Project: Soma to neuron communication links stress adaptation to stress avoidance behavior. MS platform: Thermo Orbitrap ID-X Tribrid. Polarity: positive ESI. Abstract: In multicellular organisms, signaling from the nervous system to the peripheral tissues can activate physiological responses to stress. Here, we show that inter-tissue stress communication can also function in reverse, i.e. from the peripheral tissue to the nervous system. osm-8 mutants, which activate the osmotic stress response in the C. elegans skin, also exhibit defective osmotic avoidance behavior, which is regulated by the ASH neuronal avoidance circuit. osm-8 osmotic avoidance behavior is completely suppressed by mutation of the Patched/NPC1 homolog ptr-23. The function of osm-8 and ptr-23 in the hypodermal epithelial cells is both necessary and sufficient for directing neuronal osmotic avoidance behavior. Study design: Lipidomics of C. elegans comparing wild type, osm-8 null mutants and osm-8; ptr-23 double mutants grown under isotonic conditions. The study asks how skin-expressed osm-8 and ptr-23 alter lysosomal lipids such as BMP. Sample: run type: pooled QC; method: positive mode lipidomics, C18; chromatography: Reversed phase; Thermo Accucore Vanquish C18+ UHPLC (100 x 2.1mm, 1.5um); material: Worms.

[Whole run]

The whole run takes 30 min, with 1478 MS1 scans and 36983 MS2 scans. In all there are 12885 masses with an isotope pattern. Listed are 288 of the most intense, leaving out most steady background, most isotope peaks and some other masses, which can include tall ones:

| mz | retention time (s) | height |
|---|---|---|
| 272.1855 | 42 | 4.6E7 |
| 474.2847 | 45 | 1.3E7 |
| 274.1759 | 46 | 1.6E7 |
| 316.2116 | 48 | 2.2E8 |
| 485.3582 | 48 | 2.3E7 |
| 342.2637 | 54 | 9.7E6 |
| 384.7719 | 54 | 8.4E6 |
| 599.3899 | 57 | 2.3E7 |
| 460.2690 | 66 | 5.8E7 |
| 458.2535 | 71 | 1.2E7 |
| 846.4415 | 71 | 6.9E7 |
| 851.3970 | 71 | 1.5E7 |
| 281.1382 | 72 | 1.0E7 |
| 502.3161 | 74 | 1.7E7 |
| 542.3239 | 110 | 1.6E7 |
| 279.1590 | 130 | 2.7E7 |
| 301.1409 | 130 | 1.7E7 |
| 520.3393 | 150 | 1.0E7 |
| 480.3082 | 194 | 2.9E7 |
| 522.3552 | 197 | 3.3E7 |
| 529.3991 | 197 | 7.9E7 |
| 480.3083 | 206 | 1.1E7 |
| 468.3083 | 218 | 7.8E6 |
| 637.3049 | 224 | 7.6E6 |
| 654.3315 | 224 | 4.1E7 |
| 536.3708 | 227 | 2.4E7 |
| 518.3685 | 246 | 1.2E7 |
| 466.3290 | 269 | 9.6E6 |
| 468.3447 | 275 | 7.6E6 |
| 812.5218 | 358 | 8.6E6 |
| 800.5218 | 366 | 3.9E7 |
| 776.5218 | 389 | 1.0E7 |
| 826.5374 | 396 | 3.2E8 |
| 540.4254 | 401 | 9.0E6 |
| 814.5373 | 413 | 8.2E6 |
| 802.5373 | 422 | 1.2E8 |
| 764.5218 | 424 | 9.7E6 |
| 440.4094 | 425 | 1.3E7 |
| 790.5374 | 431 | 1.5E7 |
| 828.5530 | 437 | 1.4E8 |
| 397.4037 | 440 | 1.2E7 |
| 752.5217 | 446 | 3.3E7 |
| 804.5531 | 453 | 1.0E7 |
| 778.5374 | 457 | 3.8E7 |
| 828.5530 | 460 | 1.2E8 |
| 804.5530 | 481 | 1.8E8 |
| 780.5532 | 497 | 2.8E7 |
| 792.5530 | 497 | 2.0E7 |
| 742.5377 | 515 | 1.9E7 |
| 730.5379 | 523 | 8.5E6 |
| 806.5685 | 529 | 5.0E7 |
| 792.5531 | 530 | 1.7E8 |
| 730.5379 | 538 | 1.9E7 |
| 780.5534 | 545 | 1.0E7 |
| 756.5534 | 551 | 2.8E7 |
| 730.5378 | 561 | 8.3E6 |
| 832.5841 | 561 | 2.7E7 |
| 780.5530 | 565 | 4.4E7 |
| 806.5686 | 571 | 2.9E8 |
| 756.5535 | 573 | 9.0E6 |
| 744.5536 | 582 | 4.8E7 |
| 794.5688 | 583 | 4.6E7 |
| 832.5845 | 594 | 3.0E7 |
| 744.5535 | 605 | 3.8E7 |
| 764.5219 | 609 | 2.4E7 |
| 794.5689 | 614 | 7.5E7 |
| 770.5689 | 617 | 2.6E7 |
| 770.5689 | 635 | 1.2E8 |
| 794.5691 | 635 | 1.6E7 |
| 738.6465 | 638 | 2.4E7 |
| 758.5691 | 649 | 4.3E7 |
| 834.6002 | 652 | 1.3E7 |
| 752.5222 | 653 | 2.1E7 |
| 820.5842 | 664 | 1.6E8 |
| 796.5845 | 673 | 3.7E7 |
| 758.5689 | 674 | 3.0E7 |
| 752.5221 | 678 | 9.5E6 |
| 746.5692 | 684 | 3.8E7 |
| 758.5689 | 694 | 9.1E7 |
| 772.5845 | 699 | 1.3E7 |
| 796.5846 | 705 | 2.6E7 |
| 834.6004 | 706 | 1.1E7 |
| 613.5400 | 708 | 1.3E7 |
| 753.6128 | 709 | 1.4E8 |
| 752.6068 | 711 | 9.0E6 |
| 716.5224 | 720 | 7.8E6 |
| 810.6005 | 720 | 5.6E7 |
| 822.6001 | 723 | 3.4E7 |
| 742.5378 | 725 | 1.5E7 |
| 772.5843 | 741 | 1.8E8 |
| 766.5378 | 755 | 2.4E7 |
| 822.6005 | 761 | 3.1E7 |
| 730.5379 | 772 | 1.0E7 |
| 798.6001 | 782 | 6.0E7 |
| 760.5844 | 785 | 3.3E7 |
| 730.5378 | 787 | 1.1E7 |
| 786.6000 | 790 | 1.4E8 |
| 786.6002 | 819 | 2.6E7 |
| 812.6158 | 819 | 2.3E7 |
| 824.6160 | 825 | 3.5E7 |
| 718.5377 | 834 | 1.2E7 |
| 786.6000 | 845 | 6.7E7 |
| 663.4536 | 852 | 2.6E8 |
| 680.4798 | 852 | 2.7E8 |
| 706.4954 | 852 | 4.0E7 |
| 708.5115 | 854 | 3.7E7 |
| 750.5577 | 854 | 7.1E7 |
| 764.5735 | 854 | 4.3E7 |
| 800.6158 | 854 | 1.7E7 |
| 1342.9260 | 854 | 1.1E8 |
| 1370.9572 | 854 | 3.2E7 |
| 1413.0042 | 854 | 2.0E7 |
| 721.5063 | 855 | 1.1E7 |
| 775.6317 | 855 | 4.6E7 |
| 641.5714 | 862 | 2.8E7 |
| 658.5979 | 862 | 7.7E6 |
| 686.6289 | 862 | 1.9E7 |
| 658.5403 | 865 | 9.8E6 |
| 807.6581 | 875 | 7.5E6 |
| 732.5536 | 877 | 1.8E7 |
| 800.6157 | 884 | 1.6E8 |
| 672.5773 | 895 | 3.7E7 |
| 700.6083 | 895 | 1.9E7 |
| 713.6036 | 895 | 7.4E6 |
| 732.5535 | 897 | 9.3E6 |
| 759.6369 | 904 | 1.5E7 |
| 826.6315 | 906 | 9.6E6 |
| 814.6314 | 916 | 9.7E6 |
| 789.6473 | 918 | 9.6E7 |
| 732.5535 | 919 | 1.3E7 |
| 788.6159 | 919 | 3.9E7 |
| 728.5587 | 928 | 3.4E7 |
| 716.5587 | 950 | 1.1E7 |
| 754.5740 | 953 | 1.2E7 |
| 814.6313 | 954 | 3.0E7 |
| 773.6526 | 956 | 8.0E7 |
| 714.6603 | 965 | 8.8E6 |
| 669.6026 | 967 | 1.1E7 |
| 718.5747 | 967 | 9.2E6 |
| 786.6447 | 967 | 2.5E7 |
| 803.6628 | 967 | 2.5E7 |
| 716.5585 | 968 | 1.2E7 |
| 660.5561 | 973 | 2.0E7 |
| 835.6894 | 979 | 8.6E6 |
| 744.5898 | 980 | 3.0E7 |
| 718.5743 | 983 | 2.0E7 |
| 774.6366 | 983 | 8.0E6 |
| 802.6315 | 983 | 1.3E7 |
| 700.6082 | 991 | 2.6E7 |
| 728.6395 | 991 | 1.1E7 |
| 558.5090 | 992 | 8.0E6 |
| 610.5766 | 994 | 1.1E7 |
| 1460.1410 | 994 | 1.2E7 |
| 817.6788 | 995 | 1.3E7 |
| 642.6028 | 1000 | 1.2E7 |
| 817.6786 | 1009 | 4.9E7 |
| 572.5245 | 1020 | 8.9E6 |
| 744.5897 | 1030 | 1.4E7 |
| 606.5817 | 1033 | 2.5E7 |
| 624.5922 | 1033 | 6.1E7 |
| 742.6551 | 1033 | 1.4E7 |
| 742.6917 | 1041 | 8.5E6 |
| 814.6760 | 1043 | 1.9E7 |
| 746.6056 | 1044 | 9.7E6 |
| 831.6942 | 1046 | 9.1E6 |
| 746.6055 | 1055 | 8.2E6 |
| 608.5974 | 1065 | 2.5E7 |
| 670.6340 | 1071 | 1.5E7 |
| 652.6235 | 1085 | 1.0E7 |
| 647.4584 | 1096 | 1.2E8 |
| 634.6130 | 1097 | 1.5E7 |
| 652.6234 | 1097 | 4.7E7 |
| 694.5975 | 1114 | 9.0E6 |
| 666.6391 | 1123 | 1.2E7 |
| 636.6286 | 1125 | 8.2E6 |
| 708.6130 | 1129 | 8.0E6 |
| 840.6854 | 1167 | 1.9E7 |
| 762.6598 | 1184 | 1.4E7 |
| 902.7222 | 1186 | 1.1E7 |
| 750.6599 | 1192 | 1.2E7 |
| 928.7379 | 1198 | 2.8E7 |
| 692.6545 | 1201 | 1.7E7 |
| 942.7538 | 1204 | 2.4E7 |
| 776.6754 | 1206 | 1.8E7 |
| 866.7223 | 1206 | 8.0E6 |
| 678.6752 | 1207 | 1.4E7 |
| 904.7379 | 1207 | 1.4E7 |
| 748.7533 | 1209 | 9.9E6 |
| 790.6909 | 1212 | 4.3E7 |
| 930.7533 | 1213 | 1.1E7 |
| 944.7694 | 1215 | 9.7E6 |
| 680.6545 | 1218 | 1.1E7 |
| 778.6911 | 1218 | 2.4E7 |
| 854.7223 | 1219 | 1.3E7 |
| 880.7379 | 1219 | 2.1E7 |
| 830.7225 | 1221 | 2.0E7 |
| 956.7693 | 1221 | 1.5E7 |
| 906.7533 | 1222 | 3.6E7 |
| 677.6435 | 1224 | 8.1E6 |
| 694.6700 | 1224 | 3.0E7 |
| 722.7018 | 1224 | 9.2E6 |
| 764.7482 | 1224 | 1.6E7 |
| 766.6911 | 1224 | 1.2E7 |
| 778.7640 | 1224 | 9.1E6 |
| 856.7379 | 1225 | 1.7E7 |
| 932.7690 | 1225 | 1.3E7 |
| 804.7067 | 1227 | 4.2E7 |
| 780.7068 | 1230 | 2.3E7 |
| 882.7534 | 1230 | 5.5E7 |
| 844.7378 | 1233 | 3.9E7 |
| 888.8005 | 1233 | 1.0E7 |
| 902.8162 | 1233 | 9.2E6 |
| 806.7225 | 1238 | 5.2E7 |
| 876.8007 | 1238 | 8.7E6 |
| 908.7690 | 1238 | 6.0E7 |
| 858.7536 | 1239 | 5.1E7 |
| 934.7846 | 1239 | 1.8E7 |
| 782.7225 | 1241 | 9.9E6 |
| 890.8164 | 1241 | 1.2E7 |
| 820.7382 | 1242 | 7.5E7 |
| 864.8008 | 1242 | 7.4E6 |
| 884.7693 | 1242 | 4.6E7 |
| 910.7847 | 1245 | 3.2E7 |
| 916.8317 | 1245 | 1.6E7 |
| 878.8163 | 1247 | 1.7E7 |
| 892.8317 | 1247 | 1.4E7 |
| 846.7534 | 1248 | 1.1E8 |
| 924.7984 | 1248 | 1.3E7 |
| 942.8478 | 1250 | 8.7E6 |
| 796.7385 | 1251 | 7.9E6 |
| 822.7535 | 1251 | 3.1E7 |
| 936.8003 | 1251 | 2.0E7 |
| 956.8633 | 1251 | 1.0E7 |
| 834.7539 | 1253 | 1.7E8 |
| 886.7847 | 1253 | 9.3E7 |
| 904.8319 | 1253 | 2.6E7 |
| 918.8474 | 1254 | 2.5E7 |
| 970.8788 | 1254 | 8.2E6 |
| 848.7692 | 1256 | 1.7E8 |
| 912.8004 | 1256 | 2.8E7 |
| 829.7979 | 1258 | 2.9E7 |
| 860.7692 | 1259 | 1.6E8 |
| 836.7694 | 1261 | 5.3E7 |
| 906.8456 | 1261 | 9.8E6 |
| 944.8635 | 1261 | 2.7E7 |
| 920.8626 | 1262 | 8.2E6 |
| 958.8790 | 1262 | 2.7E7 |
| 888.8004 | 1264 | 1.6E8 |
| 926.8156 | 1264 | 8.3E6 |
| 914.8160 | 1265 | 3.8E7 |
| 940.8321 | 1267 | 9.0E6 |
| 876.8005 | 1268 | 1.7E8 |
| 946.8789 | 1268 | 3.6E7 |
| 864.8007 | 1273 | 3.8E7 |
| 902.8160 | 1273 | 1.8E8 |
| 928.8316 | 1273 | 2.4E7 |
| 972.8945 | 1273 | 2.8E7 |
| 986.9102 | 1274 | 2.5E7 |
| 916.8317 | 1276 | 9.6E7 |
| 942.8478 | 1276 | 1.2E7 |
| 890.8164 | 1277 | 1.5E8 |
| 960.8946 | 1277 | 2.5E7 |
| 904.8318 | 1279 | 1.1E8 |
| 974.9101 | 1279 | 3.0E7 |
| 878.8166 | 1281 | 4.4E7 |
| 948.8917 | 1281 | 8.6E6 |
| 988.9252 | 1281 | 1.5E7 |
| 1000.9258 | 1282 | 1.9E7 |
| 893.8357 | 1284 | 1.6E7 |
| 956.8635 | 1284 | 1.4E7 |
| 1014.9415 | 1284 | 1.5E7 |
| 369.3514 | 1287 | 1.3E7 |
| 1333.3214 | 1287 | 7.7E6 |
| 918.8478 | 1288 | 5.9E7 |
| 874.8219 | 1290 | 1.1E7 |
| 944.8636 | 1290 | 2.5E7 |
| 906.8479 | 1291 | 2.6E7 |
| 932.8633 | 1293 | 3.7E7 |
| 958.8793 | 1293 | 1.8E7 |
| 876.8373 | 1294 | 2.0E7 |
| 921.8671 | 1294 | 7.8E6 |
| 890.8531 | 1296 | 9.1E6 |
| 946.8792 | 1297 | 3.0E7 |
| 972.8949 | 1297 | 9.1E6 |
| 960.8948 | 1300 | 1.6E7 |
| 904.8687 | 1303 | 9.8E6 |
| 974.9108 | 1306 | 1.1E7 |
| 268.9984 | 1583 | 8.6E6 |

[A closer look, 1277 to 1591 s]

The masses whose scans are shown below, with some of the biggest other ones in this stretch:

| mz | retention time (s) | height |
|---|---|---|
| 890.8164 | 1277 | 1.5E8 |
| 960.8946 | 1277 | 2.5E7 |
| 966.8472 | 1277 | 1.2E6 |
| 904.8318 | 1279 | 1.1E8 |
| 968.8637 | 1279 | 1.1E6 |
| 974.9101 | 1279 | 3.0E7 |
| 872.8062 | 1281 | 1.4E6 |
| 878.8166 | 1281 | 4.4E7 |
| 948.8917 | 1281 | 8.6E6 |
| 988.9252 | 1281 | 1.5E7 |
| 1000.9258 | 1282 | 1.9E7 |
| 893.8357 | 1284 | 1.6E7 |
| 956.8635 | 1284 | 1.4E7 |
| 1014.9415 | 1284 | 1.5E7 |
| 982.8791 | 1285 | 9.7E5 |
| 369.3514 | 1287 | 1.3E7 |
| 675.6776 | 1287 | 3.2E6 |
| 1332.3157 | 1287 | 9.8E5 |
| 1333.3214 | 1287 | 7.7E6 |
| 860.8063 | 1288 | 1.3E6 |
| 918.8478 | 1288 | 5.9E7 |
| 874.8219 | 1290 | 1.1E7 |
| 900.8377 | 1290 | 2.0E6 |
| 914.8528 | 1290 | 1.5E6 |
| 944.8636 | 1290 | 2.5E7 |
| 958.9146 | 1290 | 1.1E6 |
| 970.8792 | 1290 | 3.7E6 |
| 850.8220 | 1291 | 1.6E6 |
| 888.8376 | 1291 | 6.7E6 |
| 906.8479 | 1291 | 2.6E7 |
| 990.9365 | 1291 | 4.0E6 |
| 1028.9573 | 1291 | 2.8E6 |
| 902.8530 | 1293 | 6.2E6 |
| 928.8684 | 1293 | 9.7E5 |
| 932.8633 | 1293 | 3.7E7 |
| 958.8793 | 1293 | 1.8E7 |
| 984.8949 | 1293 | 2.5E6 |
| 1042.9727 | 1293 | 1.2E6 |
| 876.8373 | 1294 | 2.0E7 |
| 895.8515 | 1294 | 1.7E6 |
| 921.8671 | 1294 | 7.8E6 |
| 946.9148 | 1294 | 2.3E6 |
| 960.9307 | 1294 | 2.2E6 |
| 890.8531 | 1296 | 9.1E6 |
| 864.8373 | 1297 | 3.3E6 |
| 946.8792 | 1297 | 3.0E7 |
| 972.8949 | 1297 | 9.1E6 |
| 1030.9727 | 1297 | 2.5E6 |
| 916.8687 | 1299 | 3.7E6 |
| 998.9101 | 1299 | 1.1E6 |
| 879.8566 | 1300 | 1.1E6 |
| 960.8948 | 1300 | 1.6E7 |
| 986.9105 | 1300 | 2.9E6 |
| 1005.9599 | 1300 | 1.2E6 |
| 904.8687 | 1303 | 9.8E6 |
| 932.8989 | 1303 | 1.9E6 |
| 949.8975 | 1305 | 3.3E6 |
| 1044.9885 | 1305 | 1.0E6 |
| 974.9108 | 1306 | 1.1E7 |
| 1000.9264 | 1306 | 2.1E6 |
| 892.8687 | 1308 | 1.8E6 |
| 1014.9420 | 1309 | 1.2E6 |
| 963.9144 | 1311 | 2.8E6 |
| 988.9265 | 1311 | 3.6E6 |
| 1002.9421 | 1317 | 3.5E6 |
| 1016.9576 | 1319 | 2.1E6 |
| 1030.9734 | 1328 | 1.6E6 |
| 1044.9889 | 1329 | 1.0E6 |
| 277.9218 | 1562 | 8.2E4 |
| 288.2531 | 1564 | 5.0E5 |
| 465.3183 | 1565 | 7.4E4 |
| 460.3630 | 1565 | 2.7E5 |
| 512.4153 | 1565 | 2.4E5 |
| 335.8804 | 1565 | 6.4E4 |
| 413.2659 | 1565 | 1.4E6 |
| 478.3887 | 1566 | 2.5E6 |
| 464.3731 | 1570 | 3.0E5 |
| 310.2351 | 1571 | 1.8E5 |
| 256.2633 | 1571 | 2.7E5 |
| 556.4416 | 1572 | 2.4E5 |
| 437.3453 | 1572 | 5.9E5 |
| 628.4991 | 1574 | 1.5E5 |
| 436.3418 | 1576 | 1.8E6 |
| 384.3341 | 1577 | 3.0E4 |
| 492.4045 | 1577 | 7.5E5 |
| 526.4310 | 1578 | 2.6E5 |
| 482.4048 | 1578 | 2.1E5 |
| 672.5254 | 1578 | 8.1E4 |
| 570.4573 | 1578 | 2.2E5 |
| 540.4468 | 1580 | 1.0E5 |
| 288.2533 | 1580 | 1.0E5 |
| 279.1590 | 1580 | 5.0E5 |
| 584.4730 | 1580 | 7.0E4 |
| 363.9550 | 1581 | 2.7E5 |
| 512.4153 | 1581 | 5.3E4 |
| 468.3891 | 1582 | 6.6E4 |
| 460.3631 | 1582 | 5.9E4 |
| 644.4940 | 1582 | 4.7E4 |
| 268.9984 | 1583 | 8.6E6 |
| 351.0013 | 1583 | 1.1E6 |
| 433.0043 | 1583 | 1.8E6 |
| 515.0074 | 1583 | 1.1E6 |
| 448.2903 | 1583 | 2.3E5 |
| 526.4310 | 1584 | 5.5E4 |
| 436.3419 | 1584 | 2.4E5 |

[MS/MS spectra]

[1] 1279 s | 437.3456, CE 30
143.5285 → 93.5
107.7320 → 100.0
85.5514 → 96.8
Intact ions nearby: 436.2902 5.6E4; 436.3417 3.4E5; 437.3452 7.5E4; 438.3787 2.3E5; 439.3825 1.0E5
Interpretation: Ion formula probably C26H46NO4+. What was isolated is the M+1 isotope of that ion.

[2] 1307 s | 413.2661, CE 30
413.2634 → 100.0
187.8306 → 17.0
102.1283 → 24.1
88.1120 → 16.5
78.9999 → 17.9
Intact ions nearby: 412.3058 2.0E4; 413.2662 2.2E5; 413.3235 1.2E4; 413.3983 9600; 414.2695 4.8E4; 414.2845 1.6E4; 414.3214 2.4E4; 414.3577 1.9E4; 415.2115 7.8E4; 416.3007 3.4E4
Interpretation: Ion formula probably C24H38NaO4+. A better scan would help confirm this.

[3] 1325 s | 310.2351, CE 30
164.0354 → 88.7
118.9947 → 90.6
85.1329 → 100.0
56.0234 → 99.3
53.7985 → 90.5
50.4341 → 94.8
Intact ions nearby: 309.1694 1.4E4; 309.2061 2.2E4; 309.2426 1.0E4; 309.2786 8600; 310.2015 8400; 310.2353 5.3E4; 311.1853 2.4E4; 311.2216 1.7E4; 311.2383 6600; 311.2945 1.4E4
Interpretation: Composition C16H33NNaO3+; not identified further. Another ion of the same compound would help confirm this. Much of the strong signal is not assigned to this ion.

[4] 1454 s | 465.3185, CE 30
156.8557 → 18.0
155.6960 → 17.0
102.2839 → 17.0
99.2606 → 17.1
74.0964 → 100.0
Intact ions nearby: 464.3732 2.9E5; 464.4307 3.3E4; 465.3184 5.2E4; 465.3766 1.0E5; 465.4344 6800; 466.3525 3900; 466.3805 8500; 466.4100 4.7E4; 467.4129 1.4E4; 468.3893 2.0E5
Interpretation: Ion formula probably C25H46NaO6+. Another ion of the same compound would help confirm this. Much of the strong signal is not assigned to this ion. The spectrum may be mixed.

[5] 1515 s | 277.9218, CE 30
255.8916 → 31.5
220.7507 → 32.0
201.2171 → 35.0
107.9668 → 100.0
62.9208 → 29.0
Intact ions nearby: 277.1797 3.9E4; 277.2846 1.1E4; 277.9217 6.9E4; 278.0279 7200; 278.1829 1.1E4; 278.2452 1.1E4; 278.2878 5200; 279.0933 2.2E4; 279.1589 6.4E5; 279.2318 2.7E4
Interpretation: Likely inorganic or metal-containing ion. The spectrum may be mixed.

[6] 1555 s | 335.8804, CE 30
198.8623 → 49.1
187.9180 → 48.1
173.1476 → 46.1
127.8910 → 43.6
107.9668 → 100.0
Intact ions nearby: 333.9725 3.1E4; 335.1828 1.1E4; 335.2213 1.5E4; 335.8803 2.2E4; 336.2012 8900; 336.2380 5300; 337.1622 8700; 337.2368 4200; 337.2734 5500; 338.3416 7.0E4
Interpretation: Likely inorganic or metal-containing ion. The spectrum may be mixed.

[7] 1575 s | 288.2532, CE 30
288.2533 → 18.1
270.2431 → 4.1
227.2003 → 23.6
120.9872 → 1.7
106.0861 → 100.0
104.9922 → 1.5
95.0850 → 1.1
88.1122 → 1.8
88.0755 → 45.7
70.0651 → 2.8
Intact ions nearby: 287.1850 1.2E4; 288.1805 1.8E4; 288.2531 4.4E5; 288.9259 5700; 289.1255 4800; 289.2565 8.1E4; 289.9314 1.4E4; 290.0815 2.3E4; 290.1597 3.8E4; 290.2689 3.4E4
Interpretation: Lauryl diethanolamide, C16H33NO3, [M+H]+, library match (level 2). SMILES CCCCCCCCCCCC(=O)N(CCO)CCO Chain isomers are possible.
Fragment ions: 288.2533 C16H34NO3+ (precursor) | 270.2431 C16H32NO2+ (H2O lost) | 227.2003 C14H27O2+ (C2H7NO lost) | 106.0861 C4H12NO2+ | 88.0755 C4H10NO+ | 70.0651 C4H8N+

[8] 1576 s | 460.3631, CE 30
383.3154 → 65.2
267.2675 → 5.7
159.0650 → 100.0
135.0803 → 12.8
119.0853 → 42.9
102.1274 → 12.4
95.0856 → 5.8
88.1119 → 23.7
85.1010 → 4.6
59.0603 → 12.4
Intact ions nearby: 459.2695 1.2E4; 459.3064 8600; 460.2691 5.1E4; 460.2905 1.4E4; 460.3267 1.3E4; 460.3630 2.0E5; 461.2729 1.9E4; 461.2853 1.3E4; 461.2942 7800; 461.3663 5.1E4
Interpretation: Composition C25H50NO6+; not identified further. Likely class: Glycerolipids.
Fragment ions: 383.3154 C23H43O4+ (C2H7NO2 lost) | 267.2675 C18H35O+ | 159.0650 C7H11O4+ | 135.0803 C9H11O+ | 119.0853 C9H11+ | 95.0856 C7H11+ | 85.1010 C6H13+

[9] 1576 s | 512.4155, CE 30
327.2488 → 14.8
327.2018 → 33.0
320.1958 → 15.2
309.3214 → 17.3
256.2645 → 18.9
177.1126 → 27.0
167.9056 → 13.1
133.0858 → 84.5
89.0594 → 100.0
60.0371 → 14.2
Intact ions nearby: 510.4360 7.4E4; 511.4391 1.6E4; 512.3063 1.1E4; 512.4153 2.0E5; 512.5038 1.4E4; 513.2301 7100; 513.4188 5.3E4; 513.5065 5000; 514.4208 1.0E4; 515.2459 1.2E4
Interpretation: Likely formula C26H54O8 ([M+NH4]+, ion C26H58NO8+). Likely class: Organooxygen compounds.
Fragment ions: 177.1126 C8H17O4+ | 133.0858 C6H13O3+ | 89.0594 C4H9O2+

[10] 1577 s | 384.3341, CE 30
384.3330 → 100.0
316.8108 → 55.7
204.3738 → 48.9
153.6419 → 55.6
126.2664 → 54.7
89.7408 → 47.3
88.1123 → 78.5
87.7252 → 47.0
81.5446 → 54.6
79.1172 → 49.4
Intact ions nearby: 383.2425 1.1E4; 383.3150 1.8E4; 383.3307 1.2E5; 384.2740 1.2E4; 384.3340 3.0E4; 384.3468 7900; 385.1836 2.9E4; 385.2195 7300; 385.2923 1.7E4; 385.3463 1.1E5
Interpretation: Ion formula probably C27H43O+. What was isolated is the M+1 isotope of that ion. The spectrum may be mixed.

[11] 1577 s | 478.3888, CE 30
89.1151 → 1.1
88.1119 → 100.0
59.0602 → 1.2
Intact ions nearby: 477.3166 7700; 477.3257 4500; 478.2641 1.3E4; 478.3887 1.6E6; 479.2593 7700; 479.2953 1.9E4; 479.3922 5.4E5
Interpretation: Composition C29H52NO4+; not identified further. Likely class: Steroids and steroid derivatives.
Fragment ions: 88.1119 C5H14N+

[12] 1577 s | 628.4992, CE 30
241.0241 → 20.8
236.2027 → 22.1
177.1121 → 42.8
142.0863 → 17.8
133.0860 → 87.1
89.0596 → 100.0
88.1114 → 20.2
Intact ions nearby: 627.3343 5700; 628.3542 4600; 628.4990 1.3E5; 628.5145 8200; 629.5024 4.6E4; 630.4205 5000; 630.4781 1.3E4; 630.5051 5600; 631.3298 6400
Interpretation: Composition C32H70NO10+; not identified further. Likely class: Organooxygen compounds.
Fragment ions: 177.1121 C8H17O4+ | 133.0860 C6H13O3+ | 89.0596 C4H9O2+

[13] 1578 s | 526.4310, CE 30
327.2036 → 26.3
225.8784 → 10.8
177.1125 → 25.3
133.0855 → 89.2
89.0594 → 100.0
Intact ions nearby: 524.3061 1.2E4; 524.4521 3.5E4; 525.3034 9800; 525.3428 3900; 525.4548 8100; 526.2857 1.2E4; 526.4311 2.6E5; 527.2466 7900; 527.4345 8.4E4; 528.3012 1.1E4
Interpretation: Likely formula C27H56O8 ([M+NH4]+, ion C27H60NO8+). Likely class: Organooxygen compounds.
Structure candidates for C27H56O8 [M+NH4]+, most likely first: CCCCCCCCCCCCCOCCOCCOCCOCCOCCOCCOCCO, p=0.19 | CCCCCCCCCCCC(C)OCCOCCOCCOCCOCCOCCOCCO (in silico), p=0.10 | not listed, p=0.71

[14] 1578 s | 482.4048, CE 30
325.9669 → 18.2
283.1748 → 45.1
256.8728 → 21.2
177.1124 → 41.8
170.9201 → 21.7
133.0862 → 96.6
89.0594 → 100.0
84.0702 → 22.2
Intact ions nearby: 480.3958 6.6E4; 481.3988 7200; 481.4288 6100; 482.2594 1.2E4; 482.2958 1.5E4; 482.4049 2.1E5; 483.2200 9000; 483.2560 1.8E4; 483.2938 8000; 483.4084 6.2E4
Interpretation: Likely formula C25H52O7 ([M+NH4]+, ion C25H56NO7+).
Structure candidates for C25H52O7 [M+NH4]+, most likely first: CCCCCCCCCCCCCOCCOCCOCCOCCOCCOCCO, p=0.28 | CCCCCCCCCCCC(C)OCCOCCOCCOCCOCCOCCO (in silico), p=0.06 | not listed, p=0.66
Fragment ions: 283.1748 C12H27O7+

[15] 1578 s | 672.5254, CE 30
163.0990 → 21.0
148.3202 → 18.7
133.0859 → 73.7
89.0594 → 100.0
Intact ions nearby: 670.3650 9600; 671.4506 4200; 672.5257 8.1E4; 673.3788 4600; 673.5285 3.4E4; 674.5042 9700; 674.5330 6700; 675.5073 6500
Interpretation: Ion formula probably C34H74NO11+.
Fragment ions: 163.0990 C10H13NO+• | 133.0859 C6H13O3+ | 89.0594 C4H9O2+

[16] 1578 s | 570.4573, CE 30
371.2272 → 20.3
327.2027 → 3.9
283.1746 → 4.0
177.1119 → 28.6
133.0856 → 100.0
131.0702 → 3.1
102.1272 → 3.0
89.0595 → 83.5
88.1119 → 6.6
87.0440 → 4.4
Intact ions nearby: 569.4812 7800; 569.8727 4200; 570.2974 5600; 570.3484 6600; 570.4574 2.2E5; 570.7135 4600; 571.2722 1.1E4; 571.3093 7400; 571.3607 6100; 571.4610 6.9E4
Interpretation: Likely formula C29H60O9 ([M+NH4]+, ion C29H64NO9+). Likely class: Organooxygen compounds.
Structure candidates for C29H60O9 [M+NH4]+, most likely first: CCCCCCCCCCCC(C)OCCOCCOCCOCCOCCOCCOCCOCCO, p=0.26 | CCCCCCCCCCCCCOCCOCCOCCOCCOCCOCCOCCOCCO, p=0.14 | CCCCCCCCCCC(CC)OCCOCCOCCOCCOCCOCCOCCOCCO (in silico), p=0.04 | CCCCCCC(CCCCCC)OCCOCCOCCOCCOCCOCCOCCOCCO (in silico), p=0.03 | not listed, p=0.53
Fragment ions: 371.2272 C16H35O9+ | 283.1746 C12H27O7+ | 177.1119 C8H17O4+ | 133.0856 C6H13O3+ | 89.0595 C4H9O2+ | 87.0440 C4H7O2+

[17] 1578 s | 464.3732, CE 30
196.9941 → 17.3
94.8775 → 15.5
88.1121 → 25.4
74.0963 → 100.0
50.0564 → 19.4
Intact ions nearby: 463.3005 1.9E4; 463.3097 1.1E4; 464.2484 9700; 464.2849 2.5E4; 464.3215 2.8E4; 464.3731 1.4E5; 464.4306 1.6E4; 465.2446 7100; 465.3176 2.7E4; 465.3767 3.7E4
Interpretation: Composition C28H50NO4+; not identified further.
Fragment ions: 88.1121 C5H14N+ | 74.0963 C4H12N+

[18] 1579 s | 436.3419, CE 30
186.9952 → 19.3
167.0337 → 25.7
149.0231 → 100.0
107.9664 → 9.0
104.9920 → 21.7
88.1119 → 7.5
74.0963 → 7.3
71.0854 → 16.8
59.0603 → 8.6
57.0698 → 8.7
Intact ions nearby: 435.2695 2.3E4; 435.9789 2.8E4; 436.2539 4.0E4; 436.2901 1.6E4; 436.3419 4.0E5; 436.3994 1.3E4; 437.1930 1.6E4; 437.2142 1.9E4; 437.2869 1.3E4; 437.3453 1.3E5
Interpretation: Likely formula C26H42O4 ([M+NH4]+, ion C26H46NO4+). Likely class: Benzene and substituted derivatives.
Structure candidates for C26H42O4 [M+NH4]+, most likely first: Dinonyl phthalate, CCCCCCCCCOC(=O)c1ccccc1C(=O)OCCCCCCCCC, p=0.11 | Octyl decyl phthalate, CCCCCCCCCCOC(=O)c1ccccc1C(=O)OCCCCCCCC, p=0.05 | 1-O-heptyl 2-O-undecyl benzene-1,2-dicarboxylate, CCCCCCCCCCCOC(=O)c1ccccc1C(=O)OCCCCCCC, p=0.04 | bis(2-ethylheptyl) benzene-1,2-dicarboxylate, CCCCCC(CC)COC(=O)c1ccccc1C(=O)OCC(CC)CCCCC, p=0.03 | not listed, p=0.77
Fragment ions: 167.0337 C8H7O4+ | 149.0231 C8H5O3+ | 71.0854 C5H11+ | 57.0698 C4H9+

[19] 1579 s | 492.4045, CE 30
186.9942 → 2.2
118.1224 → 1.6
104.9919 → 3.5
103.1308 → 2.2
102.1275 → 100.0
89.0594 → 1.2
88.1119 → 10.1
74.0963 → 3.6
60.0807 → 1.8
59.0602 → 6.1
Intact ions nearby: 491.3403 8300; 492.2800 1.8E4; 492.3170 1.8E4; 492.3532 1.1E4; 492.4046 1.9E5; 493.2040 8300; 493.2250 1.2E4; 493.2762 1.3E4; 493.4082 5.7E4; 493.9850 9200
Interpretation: Ion formula probably C30H54NO4+.
Fragment ions: 102.1275 C6H16N+ | 88.1119 C5H14N+

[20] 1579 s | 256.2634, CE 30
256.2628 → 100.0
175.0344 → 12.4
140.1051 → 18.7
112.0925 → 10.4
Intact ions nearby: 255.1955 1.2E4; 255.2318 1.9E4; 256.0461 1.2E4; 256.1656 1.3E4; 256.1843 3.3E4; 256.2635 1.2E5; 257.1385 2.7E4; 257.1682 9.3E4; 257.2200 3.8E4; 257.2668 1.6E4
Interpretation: Ion formula probably C16H34NO+. Possibly formed in the source. The spectrum may be mixed.

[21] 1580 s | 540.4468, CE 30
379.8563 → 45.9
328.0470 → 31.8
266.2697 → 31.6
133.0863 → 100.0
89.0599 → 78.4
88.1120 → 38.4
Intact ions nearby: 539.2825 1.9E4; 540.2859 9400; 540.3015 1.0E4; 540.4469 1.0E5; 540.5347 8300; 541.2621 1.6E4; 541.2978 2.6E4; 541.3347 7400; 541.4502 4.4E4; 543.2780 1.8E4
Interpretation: Ion formula probably C28H62NO8+.

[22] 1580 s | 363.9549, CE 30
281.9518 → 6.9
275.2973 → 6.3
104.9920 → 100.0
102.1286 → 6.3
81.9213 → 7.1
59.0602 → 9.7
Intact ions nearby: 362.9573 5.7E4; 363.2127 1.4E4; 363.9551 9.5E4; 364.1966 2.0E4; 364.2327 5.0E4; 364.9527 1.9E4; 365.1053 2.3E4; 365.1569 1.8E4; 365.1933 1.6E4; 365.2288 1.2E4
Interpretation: Reads as salt cluster ion (C6H11NO8PNa3K+). The spectrum may be mixed.

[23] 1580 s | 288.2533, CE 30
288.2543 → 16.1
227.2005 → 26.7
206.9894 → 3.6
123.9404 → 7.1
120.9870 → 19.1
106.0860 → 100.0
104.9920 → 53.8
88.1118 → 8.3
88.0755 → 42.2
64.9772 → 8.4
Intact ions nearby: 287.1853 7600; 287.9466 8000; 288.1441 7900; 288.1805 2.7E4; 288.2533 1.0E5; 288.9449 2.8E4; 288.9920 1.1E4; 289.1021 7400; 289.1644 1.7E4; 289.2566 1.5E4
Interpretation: Lauryl diethanolamide, CCCCCCCCCCCC(=O)N(CCO)CCO or a close isomer (C16H33NO3, [M+H]+).
Structure candidates for C16H33NO3 [M+H]+, most likely first: Lauryl diethanolamide, CCCCCCCCCCCC(=O)N(CCO)CCO, p=0.15 | not listed, p=0.85
Fragment ions: 288.2543 C16H34NO3+ (precursor) | 227.2005 C14H27O2+ (C2H7NO lost) | 106.0860 C4H12NO2+ | 88.1118 C5H14N+ | 88.0755 C4H10NO+

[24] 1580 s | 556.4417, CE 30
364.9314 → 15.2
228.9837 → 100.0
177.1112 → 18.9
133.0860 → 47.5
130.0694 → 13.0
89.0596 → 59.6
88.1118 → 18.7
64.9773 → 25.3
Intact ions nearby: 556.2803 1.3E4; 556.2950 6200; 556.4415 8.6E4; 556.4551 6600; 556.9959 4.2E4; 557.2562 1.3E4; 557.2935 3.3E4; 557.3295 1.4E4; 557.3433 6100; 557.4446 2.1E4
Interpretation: Ion formula probably C28H62NO9+.

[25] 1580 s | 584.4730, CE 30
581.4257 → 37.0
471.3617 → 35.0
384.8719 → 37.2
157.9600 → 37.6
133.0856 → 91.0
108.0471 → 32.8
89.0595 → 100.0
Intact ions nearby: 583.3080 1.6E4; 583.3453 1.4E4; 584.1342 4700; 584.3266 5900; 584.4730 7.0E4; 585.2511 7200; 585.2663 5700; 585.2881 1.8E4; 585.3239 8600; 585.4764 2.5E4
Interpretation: Ion formula probably C30H66NO9+.
Structure candidates for C30H62O9 [M+NH4]+, most likely first: CCCCCCCCCCCCCCOCCOCCOCCOCCOCCOCCOCCOCCO, p=0.43 | not listed, p=0.57
Fragment ions: 133.0856 C6H13O3+ | 89.0595 C4H9O2+

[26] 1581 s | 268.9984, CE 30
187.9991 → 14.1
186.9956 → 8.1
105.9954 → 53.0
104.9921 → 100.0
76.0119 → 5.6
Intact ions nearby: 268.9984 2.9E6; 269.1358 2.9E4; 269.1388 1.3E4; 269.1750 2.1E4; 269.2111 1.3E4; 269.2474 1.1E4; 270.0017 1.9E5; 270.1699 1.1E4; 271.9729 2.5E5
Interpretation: Reads as salt cluster ion (C6H9O6Na4+).

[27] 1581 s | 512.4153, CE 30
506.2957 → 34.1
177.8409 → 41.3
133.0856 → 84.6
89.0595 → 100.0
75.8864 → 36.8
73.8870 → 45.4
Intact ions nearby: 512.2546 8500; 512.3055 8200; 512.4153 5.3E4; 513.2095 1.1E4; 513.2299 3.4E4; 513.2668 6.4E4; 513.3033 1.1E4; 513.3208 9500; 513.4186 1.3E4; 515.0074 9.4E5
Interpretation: Likely formula C26H54O8 ([M+NH4]+, ion C26H58NO8+).
Structure candidates for C26H54O8 [M+NH4]+, most likely first: Dodecylheptaglycol, CCCCCCCCCCCCOCCOCCOCCOCCOCCOCCOCCO, p=0.37 | CCCCCCOCCOCCOCCOCCOCCOCCOCCOCCCCCC, p=0.07 | CCCCCCCOCCOCCOCCOCCOCCOCCOCCOCCCCC, p=0.05 | not listed, p=0.51
Fragment ions: 133.0856 C6H13O3+ | 89.0595 C4H9O2+

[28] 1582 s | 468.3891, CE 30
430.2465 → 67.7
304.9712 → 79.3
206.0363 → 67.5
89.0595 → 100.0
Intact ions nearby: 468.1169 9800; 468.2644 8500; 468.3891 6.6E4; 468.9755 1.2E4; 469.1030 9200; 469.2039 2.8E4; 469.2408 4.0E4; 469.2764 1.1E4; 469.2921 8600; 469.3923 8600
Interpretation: Ion formula probably C24H54NO7+. A better scan would help confirm this.

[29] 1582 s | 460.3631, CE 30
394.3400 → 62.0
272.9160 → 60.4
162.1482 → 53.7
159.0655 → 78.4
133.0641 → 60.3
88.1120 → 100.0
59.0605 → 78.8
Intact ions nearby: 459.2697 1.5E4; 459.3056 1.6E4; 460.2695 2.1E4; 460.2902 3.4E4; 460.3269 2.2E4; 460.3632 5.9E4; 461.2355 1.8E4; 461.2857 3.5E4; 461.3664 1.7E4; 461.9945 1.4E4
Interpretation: Composition C25H50NO6+; not identified further. A better scan would help confirm this. The spectrum may be mixed.
Fragment ions: 162.1482 C8H20NO2+ | 159.0655 C7H11O4+ | 133.0641 C9H9O+

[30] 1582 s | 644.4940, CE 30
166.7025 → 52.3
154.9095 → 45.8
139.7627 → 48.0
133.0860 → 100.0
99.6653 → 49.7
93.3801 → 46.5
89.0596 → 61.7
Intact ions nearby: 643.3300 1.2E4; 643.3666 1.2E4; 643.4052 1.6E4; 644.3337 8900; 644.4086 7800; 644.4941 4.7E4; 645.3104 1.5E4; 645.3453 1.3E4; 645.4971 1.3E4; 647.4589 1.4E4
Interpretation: Likely formula C32H66O11 ([M+NH4]+, ion C32H70NO11+). Much of the strong signal is not assigned to this ion.

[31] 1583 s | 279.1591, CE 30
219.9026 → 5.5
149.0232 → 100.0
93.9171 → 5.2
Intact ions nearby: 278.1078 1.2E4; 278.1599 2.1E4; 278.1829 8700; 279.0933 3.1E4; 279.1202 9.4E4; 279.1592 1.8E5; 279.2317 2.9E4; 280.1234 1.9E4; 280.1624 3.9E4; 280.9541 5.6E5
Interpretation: Composition C16H23O4+; not identified further. Likely class: Benzene and substituted derivatives.
Structure candidates for C16H22O4 [M+H]+, most likely first: Dibutyl phthalate, CCCCOC(=O)c1ccccc1C(=O)OCCCC, p=0.26 | Diisobutyl phthalate, CC(C)COC(=O)c1ccccc1C(=O)OCC(C)C, p=0.07 | Octyl hydrogen phthalate, CCCCCCCCOC(=O)c1ccccc1C(=O)O, p=0.05 | not listed, p=0.62
Fragment ions: 149.0232 C8H5O3+

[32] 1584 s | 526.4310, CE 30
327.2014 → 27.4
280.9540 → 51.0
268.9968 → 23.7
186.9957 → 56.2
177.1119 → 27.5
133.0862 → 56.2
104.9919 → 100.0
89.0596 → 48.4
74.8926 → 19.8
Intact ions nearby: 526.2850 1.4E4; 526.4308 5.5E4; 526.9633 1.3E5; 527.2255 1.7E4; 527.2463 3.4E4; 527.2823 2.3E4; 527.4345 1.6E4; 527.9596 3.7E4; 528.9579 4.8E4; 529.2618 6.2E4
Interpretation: Ion formula probably C27H60NO8+. Much of the strong signal is not assigned to this ion. The spectrum may be mixed.

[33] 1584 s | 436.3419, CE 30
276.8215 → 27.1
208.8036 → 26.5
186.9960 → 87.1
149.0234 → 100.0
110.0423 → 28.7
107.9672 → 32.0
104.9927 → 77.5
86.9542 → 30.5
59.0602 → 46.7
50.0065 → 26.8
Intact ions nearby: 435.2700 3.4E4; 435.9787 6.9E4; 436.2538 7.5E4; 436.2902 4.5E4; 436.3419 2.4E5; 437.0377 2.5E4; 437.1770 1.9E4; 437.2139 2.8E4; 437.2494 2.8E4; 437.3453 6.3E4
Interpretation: [M+NH4]+ of C26H42O4; a weak lead is Diisononyl phthalate, CC(C)CCCCCCOC(=O)c1ccccc1C(=O)OCCCCCCC(C)C or something close to it. Much of the strong signal is not assigned to this ion.

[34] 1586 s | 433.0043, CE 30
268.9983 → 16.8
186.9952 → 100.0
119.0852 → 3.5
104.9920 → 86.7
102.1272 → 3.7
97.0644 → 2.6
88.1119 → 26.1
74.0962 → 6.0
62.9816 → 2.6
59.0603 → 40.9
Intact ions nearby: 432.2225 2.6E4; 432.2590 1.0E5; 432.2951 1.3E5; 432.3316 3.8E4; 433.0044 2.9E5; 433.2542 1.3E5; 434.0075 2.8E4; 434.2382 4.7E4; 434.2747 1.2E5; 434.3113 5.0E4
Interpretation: Reads as salt cluster ion (C10H15O10Na6+). The spectrum may be mixed.

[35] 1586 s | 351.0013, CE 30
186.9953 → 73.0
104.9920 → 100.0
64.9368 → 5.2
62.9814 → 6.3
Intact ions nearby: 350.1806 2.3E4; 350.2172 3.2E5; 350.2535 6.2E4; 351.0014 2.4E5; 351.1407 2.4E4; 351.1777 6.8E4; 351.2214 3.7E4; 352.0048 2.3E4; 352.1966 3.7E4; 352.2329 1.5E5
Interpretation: Reads as salt cluster ion (C8H12O8Na5+). The spectrum may be mixed.

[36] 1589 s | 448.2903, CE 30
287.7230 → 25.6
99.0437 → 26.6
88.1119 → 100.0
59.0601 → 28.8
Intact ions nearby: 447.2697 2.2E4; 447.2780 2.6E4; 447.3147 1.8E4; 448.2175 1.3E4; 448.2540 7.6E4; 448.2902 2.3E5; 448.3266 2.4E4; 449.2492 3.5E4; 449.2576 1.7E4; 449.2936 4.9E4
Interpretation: Composition C22H42NO8+; not identified further. A better scan would help confirm this.
Fragment ions: 99.0437 C5H7O2+

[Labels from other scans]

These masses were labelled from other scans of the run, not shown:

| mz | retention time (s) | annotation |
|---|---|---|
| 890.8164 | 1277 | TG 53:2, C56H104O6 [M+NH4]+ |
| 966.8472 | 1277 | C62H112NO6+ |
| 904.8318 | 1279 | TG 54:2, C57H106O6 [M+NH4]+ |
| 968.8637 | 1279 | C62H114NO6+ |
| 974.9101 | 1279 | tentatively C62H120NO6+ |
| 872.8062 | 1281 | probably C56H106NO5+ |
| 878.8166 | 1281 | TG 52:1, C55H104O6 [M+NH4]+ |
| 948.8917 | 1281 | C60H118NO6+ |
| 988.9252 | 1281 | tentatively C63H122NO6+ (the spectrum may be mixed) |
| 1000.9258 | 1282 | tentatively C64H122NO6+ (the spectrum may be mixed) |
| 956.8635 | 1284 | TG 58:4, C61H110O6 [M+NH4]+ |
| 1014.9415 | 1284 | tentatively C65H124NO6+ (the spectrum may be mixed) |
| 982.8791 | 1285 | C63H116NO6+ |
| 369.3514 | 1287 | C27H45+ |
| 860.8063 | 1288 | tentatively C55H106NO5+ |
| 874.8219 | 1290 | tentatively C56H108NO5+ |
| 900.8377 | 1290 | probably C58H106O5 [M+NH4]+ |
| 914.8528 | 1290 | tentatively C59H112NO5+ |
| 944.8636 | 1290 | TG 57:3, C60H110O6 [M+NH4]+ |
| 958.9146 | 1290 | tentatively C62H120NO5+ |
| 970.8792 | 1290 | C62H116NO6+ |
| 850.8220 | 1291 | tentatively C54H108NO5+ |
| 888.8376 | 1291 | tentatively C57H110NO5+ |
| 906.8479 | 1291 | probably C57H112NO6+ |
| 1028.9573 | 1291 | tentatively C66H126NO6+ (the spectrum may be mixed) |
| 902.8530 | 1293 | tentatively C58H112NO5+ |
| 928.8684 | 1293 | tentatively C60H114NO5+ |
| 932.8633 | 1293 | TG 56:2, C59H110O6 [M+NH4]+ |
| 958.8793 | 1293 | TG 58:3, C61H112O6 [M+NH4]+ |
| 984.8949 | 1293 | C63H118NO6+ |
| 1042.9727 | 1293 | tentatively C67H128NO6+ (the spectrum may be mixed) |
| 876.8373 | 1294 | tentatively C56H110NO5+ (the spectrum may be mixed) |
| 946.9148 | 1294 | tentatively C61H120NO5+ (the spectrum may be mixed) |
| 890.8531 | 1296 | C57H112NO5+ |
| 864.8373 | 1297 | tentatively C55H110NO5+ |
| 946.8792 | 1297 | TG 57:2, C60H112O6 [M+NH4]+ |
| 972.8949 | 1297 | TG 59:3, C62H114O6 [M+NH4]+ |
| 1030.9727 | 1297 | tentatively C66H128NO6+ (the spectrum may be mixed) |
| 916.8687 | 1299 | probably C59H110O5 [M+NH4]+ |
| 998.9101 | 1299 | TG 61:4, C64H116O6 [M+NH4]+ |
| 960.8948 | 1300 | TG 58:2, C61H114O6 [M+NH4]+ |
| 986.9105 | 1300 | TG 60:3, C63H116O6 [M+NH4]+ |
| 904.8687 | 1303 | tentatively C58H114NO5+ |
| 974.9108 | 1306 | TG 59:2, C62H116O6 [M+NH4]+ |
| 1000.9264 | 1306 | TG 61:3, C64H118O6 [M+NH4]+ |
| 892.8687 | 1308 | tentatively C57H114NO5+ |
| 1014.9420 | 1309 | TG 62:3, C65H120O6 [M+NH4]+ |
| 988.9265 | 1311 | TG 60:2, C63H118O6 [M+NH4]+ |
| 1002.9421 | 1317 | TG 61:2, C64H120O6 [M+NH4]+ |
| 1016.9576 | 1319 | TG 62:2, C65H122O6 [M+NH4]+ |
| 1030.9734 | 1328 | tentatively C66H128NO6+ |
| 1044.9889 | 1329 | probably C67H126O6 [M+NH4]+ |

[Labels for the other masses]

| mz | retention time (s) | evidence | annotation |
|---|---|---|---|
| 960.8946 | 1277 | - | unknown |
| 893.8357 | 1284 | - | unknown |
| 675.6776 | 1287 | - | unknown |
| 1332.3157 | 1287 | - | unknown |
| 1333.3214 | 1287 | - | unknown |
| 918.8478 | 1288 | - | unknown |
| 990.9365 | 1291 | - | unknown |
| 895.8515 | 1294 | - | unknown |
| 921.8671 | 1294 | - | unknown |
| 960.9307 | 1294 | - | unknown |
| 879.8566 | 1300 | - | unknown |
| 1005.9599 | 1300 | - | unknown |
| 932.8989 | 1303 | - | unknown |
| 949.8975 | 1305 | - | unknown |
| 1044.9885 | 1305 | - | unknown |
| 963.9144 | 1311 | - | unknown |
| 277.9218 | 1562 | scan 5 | probably an inorganic or metal-containing ion |
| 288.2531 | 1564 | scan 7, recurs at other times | putatively Lauryl diethanolamide or an isomer, C16H33NO3 [M+H]+, usually a lab contaminant (perhaps background, or a peak's tail) |
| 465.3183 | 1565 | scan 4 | tentatively C25H46NaO6+ (the spectrum may be mixed) |
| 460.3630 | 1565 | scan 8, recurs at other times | C25H50NO6+ (perhaps background, or a peak's tail) |
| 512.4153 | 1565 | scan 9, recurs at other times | probably C26H54O8 [M+NH4]+ (perhaps background, or a peak's tail) |
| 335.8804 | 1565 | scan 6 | probably an inorganic or metal-containing ion |
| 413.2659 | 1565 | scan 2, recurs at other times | tentatively C24H38NaO4+ (perhaps background, or a peak's tail) |
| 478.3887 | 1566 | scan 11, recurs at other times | C29H52NO4+ (perhaps background, or a peak's tail) |
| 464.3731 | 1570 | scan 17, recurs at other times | C28H50NO4+ (perhaps background, or a peak's tail) |
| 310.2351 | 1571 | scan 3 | probably C16H33NNaO3+ (the spectrum may be mixed) |
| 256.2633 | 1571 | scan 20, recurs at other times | tentatively C16H34NO+ (the spectrum may be mixed) (perhaps background, or a peak's tail) |
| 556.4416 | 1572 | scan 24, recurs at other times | tentatively C28H62NO9+ (perhaps background, or a peak's tail) |
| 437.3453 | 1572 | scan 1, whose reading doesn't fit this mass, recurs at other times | unknown (perhaps background, or a peak's tail) |
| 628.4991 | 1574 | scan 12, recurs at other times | C32H70NO10+ (perhaps background, or a peak's tail) |
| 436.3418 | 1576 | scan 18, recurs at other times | probably C26H42O4 [M+NH4]+ (perhaps background, or a peak's tail) |
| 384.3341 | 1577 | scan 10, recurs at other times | perhaps an isotope peak of C27H43O+ (perhaps background, or a peak's tail) |
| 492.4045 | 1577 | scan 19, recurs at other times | tentatively C30H54NO4+ (perhaps background, or a peak's tail) |
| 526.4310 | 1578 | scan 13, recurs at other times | probably C27H56O8 [M+NH4]+ (perhaps background, or a peak's tail) |
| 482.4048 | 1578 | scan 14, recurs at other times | probably C25H52O7 [M+NH4]+ (perhaps background, or a peak's tail) |
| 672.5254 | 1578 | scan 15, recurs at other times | tentatively C34H74NO11+ (perhaps background, or a peak's tail) |
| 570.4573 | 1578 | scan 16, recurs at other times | probably C29H60O9 [M+NH4]+ (perhaps background, or a peak's tail) |
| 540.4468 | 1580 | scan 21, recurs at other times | tentatively C28H62NO8+ (perhaps background, or a peak's tail) |
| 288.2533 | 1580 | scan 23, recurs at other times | Lauryl diethanolamide or an isomer, C16H33NO3 [M+H]+, usually a lab contaminant (perhaps background, or a peak's tail) |
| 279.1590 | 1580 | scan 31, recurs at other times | C16H23O4+ (perhaps background, or a peak's tail) |
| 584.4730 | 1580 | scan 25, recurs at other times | tentatively C30H66NO9+ (perhaps background, or a peak's tail) |
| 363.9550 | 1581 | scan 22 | probably a salt cluster ion |
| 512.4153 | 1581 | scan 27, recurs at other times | probably C26H54O8 [M+NH4]+ (perhaps background, or a peak's tail) |
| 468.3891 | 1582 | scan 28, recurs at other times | tentatively C24H54NO7+ (perhaps background, or a peak's tail) |
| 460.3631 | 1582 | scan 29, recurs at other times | probably C25H50NO6+ (the spectrum may be mixed) (perhaps background, or a peak's tail) |
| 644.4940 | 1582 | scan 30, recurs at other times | probably C32H66O11 [M+NH4]+ (the spectrum may be mixed) (perhaps background, or a peak's tail) |
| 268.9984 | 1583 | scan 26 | probably a salt cluster ion |
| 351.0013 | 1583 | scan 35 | probably a salt cluster ion |
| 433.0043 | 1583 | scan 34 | probably a salt cluster ion |
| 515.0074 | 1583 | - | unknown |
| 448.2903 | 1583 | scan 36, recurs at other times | probably C22H42NO8+ (perhaps background, or a peak's tail) |
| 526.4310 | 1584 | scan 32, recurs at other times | tentatively C27H60NO8+ (the spectrum may be mixed) (perhaps background, or a peak's tail) |
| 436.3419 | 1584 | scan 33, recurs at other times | tentatively Diisononyl phthalate or an isomer, C26H42O4 [M+NH4]+ (the spectrum may be mixed), usually a lab contaminant (perhaps background, or a peak's tail) |